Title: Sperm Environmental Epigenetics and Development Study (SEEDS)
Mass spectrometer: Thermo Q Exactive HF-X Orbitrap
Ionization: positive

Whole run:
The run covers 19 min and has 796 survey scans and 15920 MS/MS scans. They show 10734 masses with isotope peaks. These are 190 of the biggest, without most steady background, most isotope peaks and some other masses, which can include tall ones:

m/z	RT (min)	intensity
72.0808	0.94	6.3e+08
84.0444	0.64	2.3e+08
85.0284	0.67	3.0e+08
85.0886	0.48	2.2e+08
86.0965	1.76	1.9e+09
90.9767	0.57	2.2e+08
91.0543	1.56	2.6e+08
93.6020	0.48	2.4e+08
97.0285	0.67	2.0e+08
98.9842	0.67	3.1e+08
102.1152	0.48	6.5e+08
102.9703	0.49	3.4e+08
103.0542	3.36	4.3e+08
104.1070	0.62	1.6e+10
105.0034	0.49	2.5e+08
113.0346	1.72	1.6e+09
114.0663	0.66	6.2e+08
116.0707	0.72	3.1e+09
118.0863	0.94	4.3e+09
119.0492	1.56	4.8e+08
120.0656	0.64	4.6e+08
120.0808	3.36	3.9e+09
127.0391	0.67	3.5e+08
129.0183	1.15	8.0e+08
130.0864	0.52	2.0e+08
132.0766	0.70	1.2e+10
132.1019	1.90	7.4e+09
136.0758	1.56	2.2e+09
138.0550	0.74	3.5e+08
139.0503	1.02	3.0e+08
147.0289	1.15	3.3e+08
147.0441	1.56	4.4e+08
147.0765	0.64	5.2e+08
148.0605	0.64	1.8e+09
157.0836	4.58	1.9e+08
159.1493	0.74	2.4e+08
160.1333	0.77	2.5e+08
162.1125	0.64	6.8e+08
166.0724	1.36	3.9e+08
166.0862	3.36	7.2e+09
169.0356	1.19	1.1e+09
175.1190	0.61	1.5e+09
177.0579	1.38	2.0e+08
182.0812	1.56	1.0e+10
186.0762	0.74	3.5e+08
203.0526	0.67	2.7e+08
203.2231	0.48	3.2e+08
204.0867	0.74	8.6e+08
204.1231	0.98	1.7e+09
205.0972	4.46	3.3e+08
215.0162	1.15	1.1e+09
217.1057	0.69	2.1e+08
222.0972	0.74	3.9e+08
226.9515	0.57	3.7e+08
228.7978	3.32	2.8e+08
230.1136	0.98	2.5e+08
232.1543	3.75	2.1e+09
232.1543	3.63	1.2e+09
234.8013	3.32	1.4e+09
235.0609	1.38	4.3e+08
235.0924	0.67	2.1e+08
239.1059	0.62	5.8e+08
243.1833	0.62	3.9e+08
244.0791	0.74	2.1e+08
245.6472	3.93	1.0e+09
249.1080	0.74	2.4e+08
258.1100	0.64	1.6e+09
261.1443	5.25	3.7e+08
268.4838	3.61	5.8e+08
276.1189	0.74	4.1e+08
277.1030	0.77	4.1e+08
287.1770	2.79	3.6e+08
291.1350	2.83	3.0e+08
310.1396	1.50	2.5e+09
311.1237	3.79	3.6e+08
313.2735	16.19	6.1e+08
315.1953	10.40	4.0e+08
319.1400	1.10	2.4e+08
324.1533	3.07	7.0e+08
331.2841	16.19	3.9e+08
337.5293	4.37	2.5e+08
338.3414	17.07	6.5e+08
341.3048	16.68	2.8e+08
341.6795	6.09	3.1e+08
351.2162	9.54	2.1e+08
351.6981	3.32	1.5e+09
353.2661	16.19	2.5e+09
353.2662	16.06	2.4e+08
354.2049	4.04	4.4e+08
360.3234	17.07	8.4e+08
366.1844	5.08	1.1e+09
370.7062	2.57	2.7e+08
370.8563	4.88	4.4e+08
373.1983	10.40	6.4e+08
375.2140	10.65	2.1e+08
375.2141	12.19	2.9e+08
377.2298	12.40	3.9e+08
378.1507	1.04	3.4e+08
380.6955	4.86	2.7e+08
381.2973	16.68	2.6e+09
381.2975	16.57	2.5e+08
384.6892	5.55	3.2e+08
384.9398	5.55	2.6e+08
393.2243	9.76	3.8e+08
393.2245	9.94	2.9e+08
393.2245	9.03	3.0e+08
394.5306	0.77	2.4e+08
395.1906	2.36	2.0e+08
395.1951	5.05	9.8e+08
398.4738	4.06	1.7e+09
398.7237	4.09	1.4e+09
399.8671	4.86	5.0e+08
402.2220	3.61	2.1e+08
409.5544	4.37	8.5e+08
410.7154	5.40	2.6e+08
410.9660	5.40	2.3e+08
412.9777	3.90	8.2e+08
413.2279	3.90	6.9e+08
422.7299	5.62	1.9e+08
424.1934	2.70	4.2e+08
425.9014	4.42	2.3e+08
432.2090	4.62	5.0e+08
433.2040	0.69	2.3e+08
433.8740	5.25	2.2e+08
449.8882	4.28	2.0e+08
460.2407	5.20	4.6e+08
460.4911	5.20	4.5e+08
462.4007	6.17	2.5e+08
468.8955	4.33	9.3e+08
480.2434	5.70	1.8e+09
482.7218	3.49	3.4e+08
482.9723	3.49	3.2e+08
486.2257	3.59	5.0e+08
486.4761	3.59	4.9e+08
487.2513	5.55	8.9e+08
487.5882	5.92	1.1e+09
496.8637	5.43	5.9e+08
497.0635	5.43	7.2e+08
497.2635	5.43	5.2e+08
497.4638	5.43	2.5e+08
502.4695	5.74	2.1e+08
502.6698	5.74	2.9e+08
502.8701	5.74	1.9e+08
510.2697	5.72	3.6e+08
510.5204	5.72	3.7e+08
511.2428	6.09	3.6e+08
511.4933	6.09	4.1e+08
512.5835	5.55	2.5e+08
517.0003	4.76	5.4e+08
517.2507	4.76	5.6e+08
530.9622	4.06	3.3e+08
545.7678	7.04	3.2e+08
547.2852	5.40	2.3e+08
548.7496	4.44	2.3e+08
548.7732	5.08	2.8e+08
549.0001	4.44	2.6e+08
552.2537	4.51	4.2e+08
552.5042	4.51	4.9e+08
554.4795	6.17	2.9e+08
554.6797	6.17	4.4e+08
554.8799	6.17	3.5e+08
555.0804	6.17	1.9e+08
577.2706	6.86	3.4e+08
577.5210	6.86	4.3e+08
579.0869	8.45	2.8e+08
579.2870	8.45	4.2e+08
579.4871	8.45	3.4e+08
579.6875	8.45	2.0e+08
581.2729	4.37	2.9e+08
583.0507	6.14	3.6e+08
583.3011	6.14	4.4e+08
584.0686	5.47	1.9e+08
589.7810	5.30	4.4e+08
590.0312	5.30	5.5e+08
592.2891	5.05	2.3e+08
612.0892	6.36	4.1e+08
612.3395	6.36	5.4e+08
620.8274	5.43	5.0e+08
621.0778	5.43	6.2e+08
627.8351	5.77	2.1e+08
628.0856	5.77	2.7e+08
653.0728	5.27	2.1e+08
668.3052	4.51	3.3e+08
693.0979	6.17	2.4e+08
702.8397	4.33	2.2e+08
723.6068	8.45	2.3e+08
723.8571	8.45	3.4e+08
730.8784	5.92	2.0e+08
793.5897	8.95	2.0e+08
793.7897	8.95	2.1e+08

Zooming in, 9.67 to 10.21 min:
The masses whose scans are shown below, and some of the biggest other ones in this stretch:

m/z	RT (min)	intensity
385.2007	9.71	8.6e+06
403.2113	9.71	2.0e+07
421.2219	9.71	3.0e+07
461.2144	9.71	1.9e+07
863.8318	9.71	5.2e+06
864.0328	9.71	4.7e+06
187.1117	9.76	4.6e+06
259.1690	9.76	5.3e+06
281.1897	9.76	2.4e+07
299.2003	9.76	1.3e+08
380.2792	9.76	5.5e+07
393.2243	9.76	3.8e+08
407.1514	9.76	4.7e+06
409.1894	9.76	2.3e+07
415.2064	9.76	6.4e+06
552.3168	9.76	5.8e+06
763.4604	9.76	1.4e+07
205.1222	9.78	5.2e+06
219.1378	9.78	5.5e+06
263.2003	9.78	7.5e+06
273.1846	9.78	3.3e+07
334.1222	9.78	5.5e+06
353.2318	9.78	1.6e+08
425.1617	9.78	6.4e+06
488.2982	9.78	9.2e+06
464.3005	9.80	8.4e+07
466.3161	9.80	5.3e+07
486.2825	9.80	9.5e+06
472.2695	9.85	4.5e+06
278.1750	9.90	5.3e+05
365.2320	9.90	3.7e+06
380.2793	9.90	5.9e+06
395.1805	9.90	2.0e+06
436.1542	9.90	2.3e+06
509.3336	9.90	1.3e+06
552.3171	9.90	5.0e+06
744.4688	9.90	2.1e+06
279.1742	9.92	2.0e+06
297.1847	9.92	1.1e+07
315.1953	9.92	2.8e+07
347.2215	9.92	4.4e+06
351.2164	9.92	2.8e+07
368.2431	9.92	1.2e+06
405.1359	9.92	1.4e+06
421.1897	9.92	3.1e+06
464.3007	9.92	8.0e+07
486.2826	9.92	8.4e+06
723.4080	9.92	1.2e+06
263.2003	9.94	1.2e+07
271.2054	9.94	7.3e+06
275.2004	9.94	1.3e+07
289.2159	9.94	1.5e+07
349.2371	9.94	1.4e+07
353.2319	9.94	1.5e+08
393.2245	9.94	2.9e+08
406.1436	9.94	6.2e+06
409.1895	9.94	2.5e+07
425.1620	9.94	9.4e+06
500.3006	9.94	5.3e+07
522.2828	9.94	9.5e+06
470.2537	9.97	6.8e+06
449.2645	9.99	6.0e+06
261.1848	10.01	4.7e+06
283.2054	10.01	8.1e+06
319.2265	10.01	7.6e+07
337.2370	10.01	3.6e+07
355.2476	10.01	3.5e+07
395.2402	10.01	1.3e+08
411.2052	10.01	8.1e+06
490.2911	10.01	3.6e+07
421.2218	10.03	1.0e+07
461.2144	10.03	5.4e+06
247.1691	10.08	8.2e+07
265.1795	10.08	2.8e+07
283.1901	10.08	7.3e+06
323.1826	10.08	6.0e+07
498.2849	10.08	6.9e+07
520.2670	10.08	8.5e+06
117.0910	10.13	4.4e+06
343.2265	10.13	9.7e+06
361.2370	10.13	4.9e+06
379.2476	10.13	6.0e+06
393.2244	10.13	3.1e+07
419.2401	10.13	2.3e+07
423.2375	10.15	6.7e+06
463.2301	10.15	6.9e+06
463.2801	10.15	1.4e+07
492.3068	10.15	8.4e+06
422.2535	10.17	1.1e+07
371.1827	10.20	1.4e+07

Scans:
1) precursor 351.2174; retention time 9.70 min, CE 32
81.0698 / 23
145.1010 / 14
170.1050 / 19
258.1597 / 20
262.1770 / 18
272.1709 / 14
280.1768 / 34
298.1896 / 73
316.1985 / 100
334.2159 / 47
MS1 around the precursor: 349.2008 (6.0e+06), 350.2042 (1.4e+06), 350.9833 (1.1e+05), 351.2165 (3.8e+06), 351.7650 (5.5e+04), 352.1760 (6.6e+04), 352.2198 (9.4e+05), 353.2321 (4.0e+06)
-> Composition C20H31O5+; not identified further. A better scan would help confirm this. Much of the strong signal is not assigned to this ion.

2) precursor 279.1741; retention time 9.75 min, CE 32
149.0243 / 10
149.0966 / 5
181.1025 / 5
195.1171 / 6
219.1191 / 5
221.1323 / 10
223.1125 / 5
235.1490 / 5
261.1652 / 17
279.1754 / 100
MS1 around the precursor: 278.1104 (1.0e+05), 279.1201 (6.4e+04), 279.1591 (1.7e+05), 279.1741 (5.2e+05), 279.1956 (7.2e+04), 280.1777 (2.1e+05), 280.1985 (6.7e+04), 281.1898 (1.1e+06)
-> Composition C20H23O+; not identified further. Another ion of the same compound would help confirm this. (p = 0.97).
Fragment ions: 149.0966 = C10H13O+; 195.1171 = C15H15+; 221.1323 = C17H17+; 223.1125 = C16H15O+; 235.1490 = C18H19+; 279.1754 = C20H23O+ precursor

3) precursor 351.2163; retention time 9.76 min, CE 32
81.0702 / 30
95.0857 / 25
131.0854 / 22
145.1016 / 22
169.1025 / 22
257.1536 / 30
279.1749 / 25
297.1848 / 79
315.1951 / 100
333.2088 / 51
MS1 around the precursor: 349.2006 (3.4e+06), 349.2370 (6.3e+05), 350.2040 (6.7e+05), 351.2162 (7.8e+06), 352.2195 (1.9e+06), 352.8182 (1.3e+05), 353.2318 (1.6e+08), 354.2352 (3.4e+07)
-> Ion C20H31O5+, likely [M+H]+ of C20H30O5; structure open. (p = 0.75).
Fragment ions: 81.0702 = C6H9+; 95.0857 = C7H11+; 131.0854 = C10H11+; 145.1016 = C11H13+; 257.1536 = C17H21O2+; 279.1749 = C20H23O+; 297.1848 = C20H25O2+; 315.1951 = C20H27O3+

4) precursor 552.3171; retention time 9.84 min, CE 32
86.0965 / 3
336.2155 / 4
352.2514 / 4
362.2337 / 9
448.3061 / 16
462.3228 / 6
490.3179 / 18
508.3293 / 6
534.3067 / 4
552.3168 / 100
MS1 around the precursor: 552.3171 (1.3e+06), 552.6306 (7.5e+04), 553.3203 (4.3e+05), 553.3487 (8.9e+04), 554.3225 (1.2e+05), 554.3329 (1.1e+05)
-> Losses from the precursor: H2O to 534.3067. Low-mass fragments fit 86.0965 C5H12N+.

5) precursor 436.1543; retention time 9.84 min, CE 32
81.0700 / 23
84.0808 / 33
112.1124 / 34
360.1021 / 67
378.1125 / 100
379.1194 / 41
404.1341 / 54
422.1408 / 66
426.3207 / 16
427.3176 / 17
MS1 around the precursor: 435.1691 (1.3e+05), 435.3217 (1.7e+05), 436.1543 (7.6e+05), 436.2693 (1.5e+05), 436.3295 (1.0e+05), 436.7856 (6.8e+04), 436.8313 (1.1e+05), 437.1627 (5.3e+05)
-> Low-mass fragments fit 112.1124 C7H14N+, 84.0808 C5H10N+, 81.0700 C6H9+.

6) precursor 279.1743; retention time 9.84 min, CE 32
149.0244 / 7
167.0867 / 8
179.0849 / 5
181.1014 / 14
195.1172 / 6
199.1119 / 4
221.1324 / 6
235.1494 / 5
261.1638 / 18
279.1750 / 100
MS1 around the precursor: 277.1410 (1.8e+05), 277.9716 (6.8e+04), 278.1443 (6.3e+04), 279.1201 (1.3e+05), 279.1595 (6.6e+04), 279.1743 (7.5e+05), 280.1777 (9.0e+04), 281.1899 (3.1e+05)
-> Elutes with scan 3, whose fragments include this mass, so it may be a piece formed before the scan. Going by this scan only: A weak lead: FA 20:8, C20H24O2, [M+H-H2O]+. (p = 0.53).
Fragment ions: 179.0849 = C14H11+; 181.1014 = C14H13+; 195.1172 = C15H15+; 199.1119 = C14H15O+; 221.1324 = C17H17+; 261.1638 = C20H21+; 279.1750 = C20H23O+ precursor

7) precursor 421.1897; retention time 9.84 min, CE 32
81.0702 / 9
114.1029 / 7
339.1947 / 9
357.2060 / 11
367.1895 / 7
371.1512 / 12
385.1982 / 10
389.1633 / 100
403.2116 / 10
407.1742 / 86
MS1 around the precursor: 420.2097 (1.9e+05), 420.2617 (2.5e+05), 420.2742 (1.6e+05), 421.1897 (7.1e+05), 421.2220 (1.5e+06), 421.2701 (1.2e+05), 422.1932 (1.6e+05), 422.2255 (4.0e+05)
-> Losses from the precursor: CH4O to 389.1633. Low-mass fragments fit 114.1029 C5H12N3+, 81.0702 C6H9+. The spectrum may be mixed.

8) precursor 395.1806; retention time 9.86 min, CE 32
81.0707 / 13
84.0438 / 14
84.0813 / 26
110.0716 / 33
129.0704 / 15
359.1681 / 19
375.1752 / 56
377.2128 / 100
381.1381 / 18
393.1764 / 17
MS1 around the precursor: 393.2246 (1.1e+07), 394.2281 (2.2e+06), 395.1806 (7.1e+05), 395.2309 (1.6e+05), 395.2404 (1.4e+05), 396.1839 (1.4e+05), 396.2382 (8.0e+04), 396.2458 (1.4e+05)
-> Appears at about the same time as scan 3, and the two masses fit one molecule, C20H30O5, as [M+H]+ there and [M+2Na-H]+ here. Going by this scan only: Losses from the precursor: HF to 375.1752. Low-mass fragments fit 129.0704 C10H9+, 110.0716 C5H8N3+, 84.0813 C5H10N+.

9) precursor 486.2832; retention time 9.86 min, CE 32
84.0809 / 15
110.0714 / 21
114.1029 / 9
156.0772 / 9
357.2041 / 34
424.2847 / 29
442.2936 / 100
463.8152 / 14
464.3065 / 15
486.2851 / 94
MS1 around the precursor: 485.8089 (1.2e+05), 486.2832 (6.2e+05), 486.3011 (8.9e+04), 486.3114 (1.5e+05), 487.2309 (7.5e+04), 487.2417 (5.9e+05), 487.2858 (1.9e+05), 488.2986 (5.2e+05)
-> Ion C26H41NNaO6+, likely [M+Na]+ of C26H41NO6; structure open. Another ion of the same compound would help confirm this. (p = 0.70).
Fragment ions: 84.0809 = C5H10N+; 357.2041 = C20H30NaO4+; 442.2936 = C25H41NNaO4+; 486.2851 = C26H41NNaO6+ precursor

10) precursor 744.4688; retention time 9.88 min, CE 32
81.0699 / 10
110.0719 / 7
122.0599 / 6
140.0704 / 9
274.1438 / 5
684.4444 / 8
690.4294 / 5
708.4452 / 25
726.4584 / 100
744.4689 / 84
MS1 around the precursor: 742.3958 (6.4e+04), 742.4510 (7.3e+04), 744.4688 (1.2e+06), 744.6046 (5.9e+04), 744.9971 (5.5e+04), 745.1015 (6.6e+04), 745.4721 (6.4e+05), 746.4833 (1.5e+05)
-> Losses from the precursor: H2O to 726.4584. Low-mass fragments fit 140.0704 C7H10NO2+, 122.0599 C7H8NO+, 81.0699 C6H9+.

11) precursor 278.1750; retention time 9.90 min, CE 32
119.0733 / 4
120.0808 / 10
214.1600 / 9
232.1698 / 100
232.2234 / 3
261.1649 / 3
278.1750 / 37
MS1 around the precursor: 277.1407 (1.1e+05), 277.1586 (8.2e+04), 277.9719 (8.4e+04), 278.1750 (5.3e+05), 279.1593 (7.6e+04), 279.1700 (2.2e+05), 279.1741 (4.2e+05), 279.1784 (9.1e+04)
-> Ion C16H24NO3+, likely [M+H]+ of C16H23NO3; structure open. (p = 0.98). Likely class: Carboxylic acids and derivatives.
Fragment ions: 120.0808 = C8H10N+; 214.1600 = C15H20N+; 232.1698 = C15H22NO+; 278.1750 = C16H24NO3+ precursor
Possible structures for C16H23NO3 [M+H]+ (probability): CCCCCC(=O)CNC(Cc1ccccc1)C(=O)O (in silico), p=0.18; none of these, p=0.82

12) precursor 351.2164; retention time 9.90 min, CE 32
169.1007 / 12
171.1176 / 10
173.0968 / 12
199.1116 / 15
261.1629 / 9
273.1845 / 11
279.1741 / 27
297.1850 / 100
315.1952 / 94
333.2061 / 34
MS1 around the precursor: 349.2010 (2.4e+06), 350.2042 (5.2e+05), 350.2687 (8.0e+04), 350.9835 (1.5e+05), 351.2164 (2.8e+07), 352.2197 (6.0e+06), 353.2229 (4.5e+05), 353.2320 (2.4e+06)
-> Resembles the [M+H]+ spectrum of 3a-7,12-diketo-cholanic-acid (CC(CCC(=O)O)C1CCC2C3C(=O)CC4CC(O)CCC4(C)C3CC(=O)C12C, m/z 405.2636); the precursor differs by -C4H6. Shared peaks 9, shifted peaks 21. Ion C20H31O5+, neutral C20H30O5. Treat the relationship as a lead only.
Fragment ions: 169.1007 = C13H13+; 171.1176 = C13H15+; 173.0968 = C12H13O+; 279.1741 = C20H23O+; 297.1850 = C20H25O2+; 315.1952 = C20H27O3+; 333.2061 = C20H29O4+

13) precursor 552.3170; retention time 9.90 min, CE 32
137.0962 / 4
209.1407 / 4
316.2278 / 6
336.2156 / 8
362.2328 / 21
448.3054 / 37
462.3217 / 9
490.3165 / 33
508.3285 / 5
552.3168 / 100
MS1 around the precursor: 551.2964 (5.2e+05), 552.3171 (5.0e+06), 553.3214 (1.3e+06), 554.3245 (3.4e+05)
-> Ion C29H46NO9+; neutral C29H45NO9, RDBE 8; structure open.
Fragment ions: 137.0962 = C9H13O+; 209.1407 = C12H19NO2+•; 316.2278 = C20H30NO2+; 362.2328 = C21H32NO4+; 448.3054 = C26H42NO5+; 462.3217 = C27H44NO5+; 490.3165 = C28H44NO6+; 508.3285 = C28H46NO7+; 552.3168 = C29H46NO9+ precursor

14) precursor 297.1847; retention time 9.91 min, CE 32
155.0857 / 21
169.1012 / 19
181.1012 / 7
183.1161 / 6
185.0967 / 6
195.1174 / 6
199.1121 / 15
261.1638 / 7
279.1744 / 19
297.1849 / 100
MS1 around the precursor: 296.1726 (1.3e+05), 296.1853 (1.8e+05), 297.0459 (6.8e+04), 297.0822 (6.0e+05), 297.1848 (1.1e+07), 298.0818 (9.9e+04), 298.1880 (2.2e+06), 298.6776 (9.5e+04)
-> Elutes with scan 6, and the two masses fit one molecule, C20H24O2, as [M+H-H2O]+ there and [M+H]+ here. The ion is then C20H25O2+.
Fragment ions: 155.0857 = C12H11+; 169.1012 = C13H13+; 181.1012 = C14H13+; 183.1161 = C14H15+; 185.0967 = C13H13O+; 195.1174 = C15H15+; 199.1121 = C14H15O+; 261.1638 = C20H21+; 279.1744 = C20H23O+; 297.1849 = C20H25O2+ precursor

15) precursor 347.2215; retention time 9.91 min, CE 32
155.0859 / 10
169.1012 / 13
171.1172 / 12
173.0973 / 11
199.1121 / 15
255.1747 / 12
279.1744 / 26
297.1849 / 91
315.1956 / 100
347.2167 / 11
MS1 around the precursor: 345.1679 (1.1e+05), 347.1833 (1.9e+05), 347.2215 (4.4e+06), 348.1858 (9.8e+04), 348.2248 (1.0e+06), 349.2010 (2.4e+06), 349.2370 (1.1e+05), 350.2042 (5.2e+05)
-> Composition C21H31O4+; not identified further. (p = 1.00).
Fragment ions: 155.0859 = C12H11+; 169.1012 = C13H13+; 171.1172 = C13H15+; 199.1121 = C14H15O+; 255.1747 = C18H23O+; 279.1744 = C20H23O+; 297.1849 = C20H25O2+; 315.1956 = C20H27O3+

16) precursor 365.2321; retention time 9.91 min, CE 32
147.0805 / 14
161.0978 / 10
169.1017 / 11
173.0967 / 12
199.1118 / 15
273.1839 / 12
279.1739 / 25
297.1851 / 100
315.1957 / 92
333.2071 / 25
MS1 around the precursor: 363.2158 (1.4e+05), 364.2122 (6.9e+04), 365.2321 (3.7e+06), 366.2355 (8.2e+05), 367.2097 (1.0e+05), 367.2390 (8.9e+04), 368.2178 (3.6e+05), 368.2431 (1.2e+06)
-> Composition C21H33O5+; not identified further. (p = 0.98).
Fragment ions: 147.0805 = C10H11O+; 169.1017 = C13H13+; 173.0967 = C12H13O+; 199.1118 = C14H15O+; 279.1739 = C20H23O+; 297.1851 = C20H25O2+; 315.1957 = C20H27O3+; 333.2071 = C20H29O4+

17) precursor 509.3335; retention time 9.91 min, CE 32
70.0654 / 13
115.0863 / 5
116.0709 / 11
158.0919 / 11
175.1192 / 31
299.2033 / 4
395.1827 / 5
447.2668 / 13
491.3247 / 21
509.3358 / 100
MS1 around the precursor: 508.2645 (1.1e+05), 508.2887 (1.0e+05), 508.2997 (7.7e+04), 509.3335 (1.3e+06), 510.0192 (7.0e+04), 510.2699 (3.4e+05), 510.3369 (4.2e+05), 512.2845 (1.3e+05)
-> Ion C26H45N4O6+, likely [M+H]+ of C26H44N4O6; structure open. (p = 0.91).
Fragment ions: 70.0654 = C4H8N+; 115.0863 = C5H11N2O+; 116.0709 = C5H10NO2+; 158.0919 = C6H12N3O2+; 175.1192 = C6H15N4O2+; 491.3247 = C26H43N4O5+; 509.3358 = C26H45N4O6+ precursor
Possible structures for C26H44N4O6 [M+H]+ (probability): CCCCCC(O)C=CC1C(O)CC(=O)C1CC=CCCCC(=O)NC(CCCNC(=N)N)C(=O)O (in silico), p=0.07; CCCCCC(O)C=CC1OC2CC(O2)C1CC=CCCCC(=O)NC(CCCNC(=N)N)C(=O)O (in silico), p=0.03; none of these, p=0.90

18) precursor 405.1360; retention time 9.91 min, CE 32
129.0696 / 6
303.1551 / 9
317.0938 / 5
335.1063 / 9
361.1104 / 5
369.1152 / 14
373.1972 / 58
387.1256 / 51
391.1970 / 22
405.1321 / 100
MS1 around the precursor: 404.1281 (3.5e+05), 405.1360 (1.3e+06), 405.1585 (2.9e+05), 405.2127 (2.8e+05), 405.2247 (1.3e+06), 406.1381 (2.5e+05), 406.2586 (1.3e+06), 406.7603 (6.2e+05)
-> Losses from the precursor: H2O to 387.1256. Low-mass fragments fit 129.0696 C10H9+. The spectrum may be mixed.

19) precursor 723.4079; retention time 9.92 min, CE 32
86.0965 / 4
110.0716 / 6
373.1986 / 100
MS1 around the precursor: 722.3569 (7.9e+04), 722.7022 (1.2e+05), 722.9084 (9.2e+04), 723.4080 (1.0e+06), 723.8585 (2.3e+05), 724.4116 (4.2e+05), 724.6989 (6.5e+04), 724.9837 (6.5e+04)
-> Appears at about the same time as scan 3, and the two masses fit one molecule, C20H30O5, as [M+H]+ there and [2M+Na]+ here. The ion is then C40H60NaO10+.
Fragment ions: 373.1986 = C20H30NaO5+

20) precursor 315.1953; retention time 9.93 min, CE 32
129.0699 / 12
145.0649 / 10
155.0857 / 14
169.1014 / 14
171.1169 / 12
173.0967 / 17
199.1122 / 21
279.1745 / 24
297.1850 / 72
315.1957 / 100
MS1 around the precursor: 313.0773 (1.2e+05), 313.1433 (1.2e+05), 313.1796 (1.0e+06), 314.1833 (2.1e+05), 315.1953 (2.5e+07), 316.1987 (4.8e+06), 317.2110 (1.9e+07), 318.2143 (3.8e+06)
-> Comes out with scan 3, and together they fit one molecule, C20H30O5, as [M+H]+ there and [M+H-2H2O]+ here. So this ion is probably C20H27O3+.
Fragment ions: 129.0699 = C10H9+; 145.0649 = C10H9O+; 155.0857 = C12H11+; 169.1014 = C13H13+; 171.1169 = C13H15+; 173.0967 = C12H13O+; 199.1122 = C14H15O+; 279.1745 = C20H23O+; 297.1850 = C20H25O2+; 315.1957 = C20H27O3+ precursor

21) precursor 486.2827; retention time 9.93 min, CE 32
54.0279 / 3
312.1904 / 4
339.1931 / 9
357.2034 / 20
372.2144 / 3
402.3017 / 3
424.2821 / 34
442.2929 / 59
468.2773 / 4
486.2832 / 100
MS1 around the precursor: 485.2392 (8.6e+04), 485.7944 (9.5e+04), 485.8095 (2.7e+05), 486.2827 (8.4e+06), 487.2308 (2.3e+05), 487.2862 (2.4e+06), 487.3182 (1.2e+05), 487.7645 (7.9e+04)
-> Ion C26H41NNaO6+, likely [M+Na]+ of C26H41NO6; structure open. (p = 0.83).
Fragment ions: 339.1931 = C20H28NaO3+; 357.2034 = C20H30NaO4+; 372.2144 = C20H31NNaO4+; 402.3017 = C25H40NO3+; 424.2821 = C25H39NNaO3+; 442.2929 = C25H41NNaO4+; 486.2832 = C26H41NNaO6+ precursor

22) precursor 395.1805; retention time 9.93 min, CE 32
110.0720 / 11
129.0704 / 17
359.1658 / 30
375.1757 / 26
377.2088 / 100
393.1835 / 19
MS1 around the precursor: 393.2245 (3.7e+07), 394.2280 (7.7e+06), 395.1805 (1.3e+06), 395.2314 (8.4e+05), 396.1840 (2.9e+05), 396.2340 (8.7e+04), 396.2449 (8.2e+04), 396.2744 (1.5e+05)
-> Comes out with scan 3, and together they fit one molecule, C20H30O5, as [M+H]+ there and [M+2Na-H]+ here. Going by this scan only: Tentative composition C18H22F3N6O+. A better scan would help confirm this.

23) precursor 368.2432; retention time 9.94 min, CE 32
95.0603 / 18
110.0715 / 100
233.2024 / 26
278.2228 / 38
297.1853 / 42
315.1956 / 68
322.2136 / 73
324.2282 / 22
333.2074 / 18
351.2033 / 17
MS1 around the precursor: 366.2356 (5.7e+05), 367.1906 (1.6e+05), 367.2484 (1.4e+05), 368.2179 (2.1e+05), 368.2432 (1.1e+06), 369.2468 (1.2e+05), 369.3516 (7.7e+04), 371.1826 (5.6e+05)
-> Appears at about the same time as scan 3, and the two masses fit one molecule, C20H30O5, as [M+H]+ there and [M+NH4]+ here. The ion is then C20H34NO5+.

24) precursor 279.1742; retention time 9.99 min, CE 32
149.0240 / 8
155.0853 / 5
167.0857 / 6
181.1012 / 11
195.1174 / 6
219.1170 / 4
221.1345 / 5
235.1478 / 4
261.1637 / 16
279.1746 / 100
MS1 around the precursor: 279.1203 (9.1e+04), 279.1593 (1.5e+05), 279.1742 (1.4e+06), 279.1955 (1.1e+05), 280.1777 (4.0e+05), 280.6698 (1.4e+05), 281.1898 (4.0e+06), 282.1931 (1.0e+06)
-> This mass peaks at the same time as that of scan 3, which has this ion among its fragments, so it may be a piece formed before the scan. From this scan alone: A weak lead: FA 20:8, C20H24O2, [M+H-H2O]+. (p = 0.53).
Fragment ions: 155.0853 = C12H11+; 167.0857 = C13H11+; 181.1012 = C14H13+; 195.1174 = C15H15+; 219.1170 = C17H15+; 235.1478 = C18H19+; 261.1637 = C20H21+; 279.1746 = C20H23O+ precursor

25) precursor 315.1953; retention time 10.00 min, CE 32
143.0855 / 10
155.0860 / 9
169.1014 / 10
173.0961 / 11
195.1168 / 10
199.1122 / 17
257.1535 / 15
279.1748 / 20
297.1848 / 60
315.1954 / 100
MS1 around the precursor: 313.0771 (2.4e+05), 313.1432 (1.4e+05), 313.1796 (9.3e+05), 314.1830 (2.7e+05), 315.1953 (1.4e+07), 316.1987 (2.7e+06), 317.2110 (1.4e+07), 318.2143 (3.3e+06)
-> This mass peaks at the same time as that of scan 3, and together they fit one molecule, C20H30O5, as [M+H]+ there and [M+H-2H2O]+ here. The ion is then C20H27O3+.
Fragment ions: 143.0855 = C11H11+; 155.0860 = C12H11+; 169.1014 = C13H13+; 173.0961 = C12H13O+; 195.1168 = C15H15+; 199.1122 = C14H15O+; 279.1748 = C20H23O+; 297.1848 = C20H25O2+; 315.1954 = C20H27O3+ precursor

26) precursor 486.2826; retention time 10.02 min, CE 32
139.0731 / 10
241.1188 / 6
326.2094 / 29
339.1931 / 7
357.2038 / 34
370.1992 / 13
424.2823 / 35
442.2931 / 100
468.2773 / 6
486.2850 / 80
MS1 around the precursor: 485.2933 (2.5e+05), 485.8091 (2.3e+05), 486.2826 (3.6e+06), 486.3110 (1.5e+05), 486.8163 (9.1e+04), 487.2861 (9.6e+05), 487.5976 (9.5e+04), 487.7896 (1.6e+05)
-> Ion C26H41NNaO6+, likely [M+Na]+ of C26H41NO6; structure open. (p = 0.82).
Fragment ions: 139.0731 = C6H12NaO2+; 326.2094 = C19H29NNaO2+; 339.1931 = C20H28NaO3+; 357.2038 = C20H30NaO4+; 370.1992 = C20H29NNaO4+; 424.2823 = C25H39NNaO3+; 442.2931 = C25H41NNaO4+; 486.2850 = C26H41NNaO6+ precursor

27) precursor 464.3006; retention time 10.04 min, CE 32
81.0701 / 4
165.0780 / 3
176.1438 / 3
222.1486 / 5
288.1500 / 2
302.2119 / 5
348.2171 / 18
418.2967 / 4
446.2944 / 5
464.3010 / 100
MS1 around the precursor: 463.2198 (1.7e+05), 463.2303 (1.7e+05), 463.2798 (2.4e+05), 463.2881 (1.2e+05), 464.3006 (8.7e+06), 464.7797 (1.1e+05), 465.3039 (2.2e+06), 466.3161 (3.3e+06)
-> Comes out with scan 9, and the two masses fit one molecule, C26H41NO6, as [M+Na]+ there and [M+H]+ here. The ion is then C26H42NO6+.
Fragment ions: 81.0701 = C6H9+; 165.0780 = C9H11NO2+•; 176.1438 = C12H18N+; 222.1486 = C13H20NO2+; 302.2119 = C19H28NO2+; 348.2171 = C20H30NO4+; 418.2967 = C25H40NO4+; 464.3010 = C26H42NO6+ precursor

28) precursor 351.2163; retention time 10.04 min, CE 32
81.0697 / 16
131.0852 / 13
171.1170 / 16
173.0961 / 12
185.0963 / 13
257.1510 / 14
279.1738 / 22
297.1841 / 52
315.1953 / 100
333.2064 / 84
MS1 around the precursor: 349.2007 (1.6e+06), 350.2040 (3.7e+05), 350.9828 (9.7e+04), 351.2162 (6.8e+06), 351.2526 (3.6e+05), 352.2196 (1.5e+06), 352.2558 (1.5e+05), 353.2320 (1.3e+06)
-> Ion C20H31O5+, likely [M+H]+ of C20H30O5; structure open. (p = 0.75).
Fragment ions: 81.0697 = C6H9+; 131.0852 = C10H11+; 171.1170 = C13H15+; 173.0961 = C12H13O+; 185.0963 = C13H13O+; 279.1738 = C20H23O+; 297.1841 = C20H25O2+; 315.1953 = C20H27O3+; 333.2064 = C20H29O4+

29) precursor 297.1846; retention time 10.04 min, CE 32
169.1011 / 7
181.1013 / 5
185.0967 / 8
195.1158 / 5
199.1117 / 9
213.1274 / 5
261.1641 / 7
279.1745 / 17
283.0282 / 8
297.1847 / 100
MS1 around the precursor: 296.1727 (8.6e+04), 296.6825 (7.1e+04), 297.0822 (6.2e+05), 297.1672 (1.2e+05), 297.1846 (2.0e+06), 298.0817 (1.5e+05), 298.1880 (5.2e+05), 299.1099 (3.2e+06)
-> Elutes with scan 6, and together they fit one molecule, C20H24O2, as [M+H-H2O]+ there and [M+H]+ here. The ion is then C20H25O2+.
Fragment ions: 169.1011 = C13H13+; 181.1013 = C14H13+; 185.0967 = C13H13O+; 199.1117 = C14H15O+; 213.1274 = C15H17O+; 261.1641 = C20H21+; 279.1745 = C20H23O+; 297.1847 = C20H25O2+ precursor

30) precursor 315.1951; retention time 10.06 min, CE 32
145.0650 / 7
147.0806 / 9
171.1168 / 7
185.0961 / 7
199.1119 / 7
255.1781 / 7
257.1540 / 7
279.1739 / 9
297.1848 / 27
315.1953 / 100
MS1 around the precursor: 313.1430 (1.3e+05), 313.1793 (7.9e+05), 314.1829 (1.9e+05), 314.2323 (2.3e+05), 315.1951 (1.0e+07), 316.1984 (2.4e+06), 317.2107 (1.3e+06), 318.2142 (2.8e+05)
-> This mass peaks at the same time as that of scan 3, and together they fit one molecule, C20H30O5, as [M+H]+ there and [M+H-2H2O]+ here. That would make the ion C20H27O3+.
Fragment ions: 145.0650 = C10H9O+; 147.0806 = C10H11O+; 171.1168 = C13H15+; 185.0961 = C13H13O+; 199.1119 = C14H15O+; 257.1540 = C17H21O2+; 279.1739 = C20H23O+; 297.1848 = C20H25O2+; 315.1953 = C20H27O3+ precursor

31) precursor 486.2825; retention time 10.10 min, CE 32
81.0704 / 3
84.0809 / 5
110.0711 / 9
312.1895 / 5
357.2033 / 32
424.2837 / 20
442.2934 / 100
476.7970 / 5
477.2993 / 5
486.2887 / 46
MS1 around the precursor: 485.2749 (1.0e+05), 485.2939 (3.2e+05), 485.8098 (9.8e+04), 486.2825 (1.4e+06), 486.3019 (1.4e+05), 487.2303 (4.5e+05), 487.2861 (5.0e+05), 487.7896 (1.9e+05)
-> Ion C26H41NNaO6+, likely [M+Na]+ of C26H41NO6; structure open. (p = 0.79).
Fragment ions: 84.0809 = C5H10N+; 357.2033 = C20H30NaO4+; 424.2837 = C25H39NNaO3+; 442.2934 = C25H41NNaO4+; 486.2887 = C26H41NNaO6+ precursor

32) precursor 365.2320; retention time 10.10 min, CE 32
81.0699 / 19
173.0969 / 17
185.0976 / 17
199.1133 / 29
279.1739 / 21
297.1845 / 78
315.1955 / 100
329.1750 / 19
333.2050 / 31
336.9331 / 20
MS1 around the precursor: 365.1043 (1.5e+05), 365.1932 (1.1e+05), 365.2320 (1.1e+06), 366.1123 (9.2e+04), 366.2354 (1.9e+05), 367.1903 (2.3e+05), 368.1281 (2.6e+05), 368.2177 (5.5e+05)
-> Losses from the precursor: CH4O to 333.2050. Low-mass fragments fit 81.0699 C6H9+.

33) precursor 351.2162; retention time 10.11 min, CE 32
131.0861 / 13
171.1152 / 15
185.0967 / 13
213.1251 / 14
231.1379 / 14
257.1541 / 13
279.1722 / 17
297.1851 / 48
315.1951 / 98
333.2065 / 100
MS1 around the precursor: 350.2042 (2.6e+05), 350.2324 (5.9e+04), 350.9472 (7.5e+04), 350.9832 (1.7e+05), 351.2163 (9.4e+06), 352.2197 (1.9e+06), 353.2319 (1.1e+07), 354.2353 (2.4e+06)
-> Composition C20H31O5+; not identified further. (p = 1.00).
Fragment ions: 131.0861 = C10H11+; 185.0967 = C13H13O+; 231.1379 = C15H19O2+; 257.1541 = C17H21O2+; 297.1851 = C20H25O2+; 315.1951 = C20H27O3+; 333.2065 = C20H29O4+

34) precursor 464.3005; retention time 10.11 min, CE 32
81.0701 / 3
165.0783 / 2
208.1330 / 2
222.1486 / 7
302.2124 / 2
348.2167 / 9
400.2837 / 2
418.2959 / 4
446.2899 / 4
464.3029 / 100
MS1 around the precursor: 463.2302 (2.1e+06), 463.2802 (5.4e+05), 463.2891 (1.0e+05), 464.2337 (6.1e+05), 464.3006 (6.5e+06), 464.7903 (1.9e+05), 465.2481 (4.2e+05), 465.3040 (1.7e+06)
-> This mass peaks at the same time as that of scan 9, and the two masses fit one molecule, C26H41NO6, as [M+Na]+ there and [M+H]+ here. So this ion is probably C26H42NO6+.
Fragment ions: 81.0701 = C6H9+; 165.0783 = C9H11NO2+•; 208.1330 = C12H18NO2+; 222.1486 = C13H20NO2+; 302.2124 = C19H28NO2+; 348.2167 = C20H30NO4+; 400.2837 = C25H38NO3+; 418.2959 = C25H40NO4+; 446.2899 = C26H40NO5+; 464.3029 = C26H42NO6+ precursor

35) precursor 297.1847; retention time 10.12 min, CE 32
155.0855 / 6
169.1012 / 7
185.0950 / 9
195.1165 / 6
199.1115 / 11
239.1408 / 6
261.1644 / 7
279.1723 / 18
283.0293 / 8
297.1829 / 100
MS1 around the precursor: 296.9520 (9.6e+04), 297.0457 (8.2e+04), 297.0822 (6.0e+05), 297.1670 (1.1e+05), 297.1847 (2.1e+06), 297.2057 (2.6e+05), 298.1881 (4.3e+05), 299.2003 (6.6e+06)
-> This mass peaks at the same time as that of scan 6, and the two masses fit one molecule, C20H24O2, as [M+H-H2O]+ there and [M+H]+ here. Going by this scan only: Losses from the precursor: 2 H2O to 261.1644. Low-mass fragments fit 169.1012 C13H13+, 155.0855 C12H11+.

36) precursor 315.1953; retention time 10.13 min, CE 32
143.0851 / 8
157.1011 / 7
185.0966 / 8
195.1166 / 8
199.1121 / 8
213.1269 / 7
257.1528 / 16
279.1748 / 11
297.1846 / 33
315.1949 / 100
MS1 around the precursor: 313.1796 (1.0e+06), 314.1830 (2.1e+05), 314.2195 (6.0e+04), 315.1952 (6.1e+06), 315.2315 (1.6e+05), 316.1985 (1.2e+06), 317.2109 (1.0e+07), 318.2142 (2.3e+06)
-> This mass peaks at the same time as that of scan 3, and together they fit one molecule, C20H30O5, as [M+H]+ there and [M+H-2H2O]+ here. The ion is then C20H27O3+.
Fragment ions: 143.0851 = C11H11+; 157.1011 = C12H13+; 185.0966 = C13H13O+; 195.1166 = C15H15+; 199.1121 = C14H15O+; 213.1269 = C15H17O+; 279.1748 = C20H23O+; 297.1846 = C20H25O2+; 315.1949 = C20H27O3+ precursor

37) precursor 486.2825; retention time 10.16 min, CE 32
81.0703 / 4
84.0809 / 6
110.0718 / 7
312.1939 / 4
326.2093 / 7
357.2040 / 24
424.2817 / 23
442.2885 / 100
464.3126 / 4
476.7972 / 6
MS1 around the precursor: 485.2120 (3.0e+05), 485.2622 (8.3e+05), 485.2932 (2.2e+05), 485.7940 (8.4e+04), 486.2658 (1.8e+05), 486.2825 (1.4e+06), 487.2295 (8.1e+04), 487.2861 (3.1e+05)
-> Ion C26H41NNaO6+, likely [M+Na]+ of C26H41NO6; structure open.

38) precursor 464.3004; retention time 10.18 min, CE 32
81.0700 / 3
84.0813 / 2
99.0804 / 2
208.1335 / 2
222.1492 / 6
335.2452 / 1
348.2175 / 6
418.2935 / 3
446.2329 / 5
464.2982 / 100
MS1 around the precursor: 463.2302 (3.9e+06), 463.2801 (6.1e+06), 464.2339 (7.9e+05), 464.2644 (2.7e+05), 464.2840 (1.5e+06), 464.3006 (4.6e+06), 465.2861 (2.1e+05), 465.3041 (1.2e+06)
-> This mass peaks at the same time as that of scan 9, and together they fit one molecule, C26H41NO6, as [M+Na]+ there and [M+H]+ here. Without that clue: Low-mass fragments fit 99.0804 C6H11O+, 84.0813 C5H10N+, 81.0700 C6H9+.

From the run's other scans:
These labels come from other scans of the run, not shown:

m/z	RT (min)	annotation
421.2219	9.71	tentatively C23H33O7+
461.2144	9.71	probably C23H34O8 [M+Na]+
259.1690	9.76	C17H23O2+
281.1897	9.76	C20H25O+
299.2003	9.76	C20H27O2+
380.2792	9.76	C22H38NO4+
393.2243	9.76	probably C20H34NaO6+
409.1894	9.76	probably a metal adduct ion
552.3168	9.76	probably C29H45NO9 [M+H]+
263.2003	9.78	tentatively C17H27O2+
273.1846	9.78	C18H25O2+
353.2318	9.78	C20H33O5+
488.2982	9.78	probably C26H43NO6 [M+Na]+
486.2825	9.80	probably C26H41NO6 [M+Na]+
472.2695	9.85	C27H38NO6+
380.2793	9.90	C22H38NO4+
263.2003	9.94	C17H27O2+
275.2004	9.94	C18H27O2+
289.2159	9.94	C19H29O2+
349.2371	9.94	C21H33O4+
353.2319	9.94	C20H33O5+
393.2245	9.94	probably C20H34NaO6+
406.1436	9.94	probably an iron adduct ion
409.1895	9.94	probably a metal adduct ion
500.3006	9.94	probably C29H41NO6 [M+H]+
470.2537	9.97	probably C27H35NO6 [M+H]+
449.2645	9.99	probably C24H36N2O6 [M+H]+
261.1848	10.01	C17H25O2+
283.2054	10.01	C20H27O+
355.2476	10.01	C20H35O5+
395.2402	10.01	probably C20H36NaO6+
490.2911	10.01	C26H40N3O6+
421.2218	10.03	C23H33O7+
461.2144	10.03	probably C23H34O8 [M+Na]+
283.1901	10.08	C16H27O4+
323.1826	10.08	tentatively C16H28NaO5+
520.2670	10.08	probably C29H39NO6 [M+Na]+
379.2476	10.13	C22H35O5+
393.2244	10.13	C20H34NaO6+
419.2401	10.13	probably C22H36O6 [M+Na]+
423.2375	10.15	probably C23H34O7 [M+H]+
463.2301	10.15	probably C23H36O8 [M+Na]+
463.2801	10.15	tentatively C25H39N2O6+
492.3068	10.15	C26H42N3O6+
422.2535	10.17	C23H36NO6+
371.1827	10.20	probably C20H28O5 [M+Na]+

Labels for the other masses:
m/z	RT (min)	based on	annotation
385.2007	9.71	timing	probably [M+H-2H2O]+ of the molecule that gives 421.2219 (tentatively C23H32O7)
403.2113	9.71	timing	probably [M+H-H2O]+ of the molecule that gives 421.2219 (tentatively C23H32O7)
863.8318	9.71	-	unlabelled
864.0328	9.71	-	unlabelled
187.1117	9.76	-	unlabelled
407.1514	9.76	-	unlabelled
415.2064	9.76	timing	probably [M+2Na-H]+ of the molecule that gives 393.2243 (C20H34O6)
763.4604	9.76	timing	probably [2M+Na]+ of the molecule that gives 393.2243 (C20H34O6)
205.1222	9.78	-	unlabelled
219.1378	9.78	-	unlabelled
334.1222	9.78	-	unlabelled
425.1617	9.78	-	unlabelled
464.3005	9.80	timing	probably [M+H]+ of the molecule that gives 486.2825 (C26H41NO6)
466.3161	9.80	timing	probably [M+H]+ of the molecule that gives 488.2982 (C26H43NO6)
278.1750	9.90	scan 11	probably C16H23NO3 [M+H]+
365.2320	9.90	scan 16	C21H33O5+
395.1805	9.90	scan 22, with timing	tentatively C18H22F3N6O+, though it may just be [M+2Na-H]+ of the molecule that gives 351.2164 (C20H30O5)
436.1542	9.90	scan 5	unlabelled
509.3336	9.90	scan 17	probably C26H44N4O6 [M+H]+
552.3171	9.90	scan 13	C29H46NO9+
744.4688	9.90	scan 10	unlabelled
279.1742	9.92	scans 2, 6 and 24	tentatively FA 20:8, C20H24O2 [M+H-H2O]+
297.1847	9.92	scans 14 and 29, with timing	probably [M+H]+ of the molecule that gives 279.1742 (tentatively FA 20:8)
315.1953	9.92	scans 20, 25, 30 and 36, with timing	probably [M+H-2H2O]+ of the molecule that gives 351.2164 (C20H30O5)
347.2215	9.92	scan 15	C21H31O4+
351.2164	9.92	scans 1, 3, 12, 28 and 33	probably C20H30O5 [M+H]+
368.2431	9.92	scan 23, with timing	probably [M+NH4]+ of the molecule that gives 351.2164 (C20H30O5)
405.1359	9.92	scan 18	unlabelled
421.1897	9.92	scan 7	unlabelled
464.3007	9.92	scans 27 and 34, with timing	probably [M+H]+ of the molecule that gives 486.2826 (C26H41NO6)
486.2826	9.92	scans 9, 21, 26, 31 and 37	probably C26H41NO6 [M+Na]+
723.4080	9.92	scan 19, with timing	probably [2M+Na]+ of the molecule that gives 351.2164 (C20H30O5)
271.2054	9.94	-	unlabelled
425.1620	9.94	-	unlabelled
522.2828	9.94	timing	probably [M+Na]+ of the molecule that gives 500.3006 (C29H41NO6)
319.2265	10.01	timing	probably [M+H-2H2O]+ of the molecule that gives 355.2476 (C20H34O5)
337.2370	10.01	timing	probably [M+H-H2O]+ of the molecule that gives 355.2476 (C20H34O5)
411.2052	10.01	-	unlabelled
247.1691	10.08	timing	probably [M+H-2H2O]+ of the molecule that gives 283.1901 (C16H26O4)
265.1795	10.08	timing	probably [M+H-H2O]+ of the molecule that gives 283.1901 (C16H26O4)
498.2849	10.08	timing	probably [M+H]+ of the molecule that gives 520.2670 (C29H39NO6)
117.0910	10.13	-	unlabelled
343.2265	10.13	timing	probably [M+H-2H2O]+ of the molecule that gives 379.2476 (C22H34O5)
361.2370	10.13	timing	probably [M+H-H2O]+ of the molecule that gives 379.2476 (C22H34O5)

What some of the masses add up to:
- At 9.71 min, 3 masses probably come from one molecule, C23H32O7: 421.2219 [M+H]+, 403.2113 [M+H-H2O]+ and 385.2007 [M+H-2H2O]+.
- At 9.76 min, 3 masses probably come from one molecule, C20H34O6: 393.2243 [M+Na]+, 415.2064 [M+2Na-H]+ and 763.4604 [2M+Na]+.
- At 9.78 min, 2 masses probably come from one molecule, C26H43NO6: 488.2982 [M+Na]+ and 466.3161 [M+H]+.
- At 9.80 min, 2 masses probably come from one molecule, C26H41NO6: 486.2825 [M+Na]+ and 464.3005 [M+H]+.
- At 9.92 min, 2 masses probably come from one molecule, tentatively FA 20:8 (C20H24O2): 279.1742 [M+H-H2O]+ and 297.1847 [M+H]+.
- At 9.92 min, 4 masses probably come from one molecule, C20H30O5: 351.2164 [M+H]+, 368.2431 [M+NH4]+, 315.1953 [M+H-2H2O]+ and 723.4080 [2M+Na]+.
- At 9.92 min, 2 masses probably come from one molecule, C26H41NO6: 486.2826 [M+Na]+ and 464.3007 [M+H]+.
- At 9.94 min, 2 masses probably come from one molecule, C29H41NO6: 500.3006 [M+H]+ and 522.2828 [M+Na]+.
- At 10.01 min, 3 masses probably come from one molecule, C20H34O5: 355.2476 [M+H]+, 337.2370 [M+H-H2O]+ and 319.2265 [M+H-2H2O]+.
- At 10.08 min, 2 masses probably come from one molecule, C29H39NO6: 520.2670 [M+Na]+ and 498.2849 [M+H]+.
- At 10.08 min, 3 masses probably come from one molecule, C16H26O4: 283.1901 [M+H]+, 265.1795 [M+H-H2O]+ and 247.1691 [M+H-2H2O]+.
- At 10.13 min, 3 masses probably come from one molecule, C22H34O5: 379.2476 [M+H]+, 361.2370 [M+H-H2O]+ and 343.2265 [M+H-2H2O]+.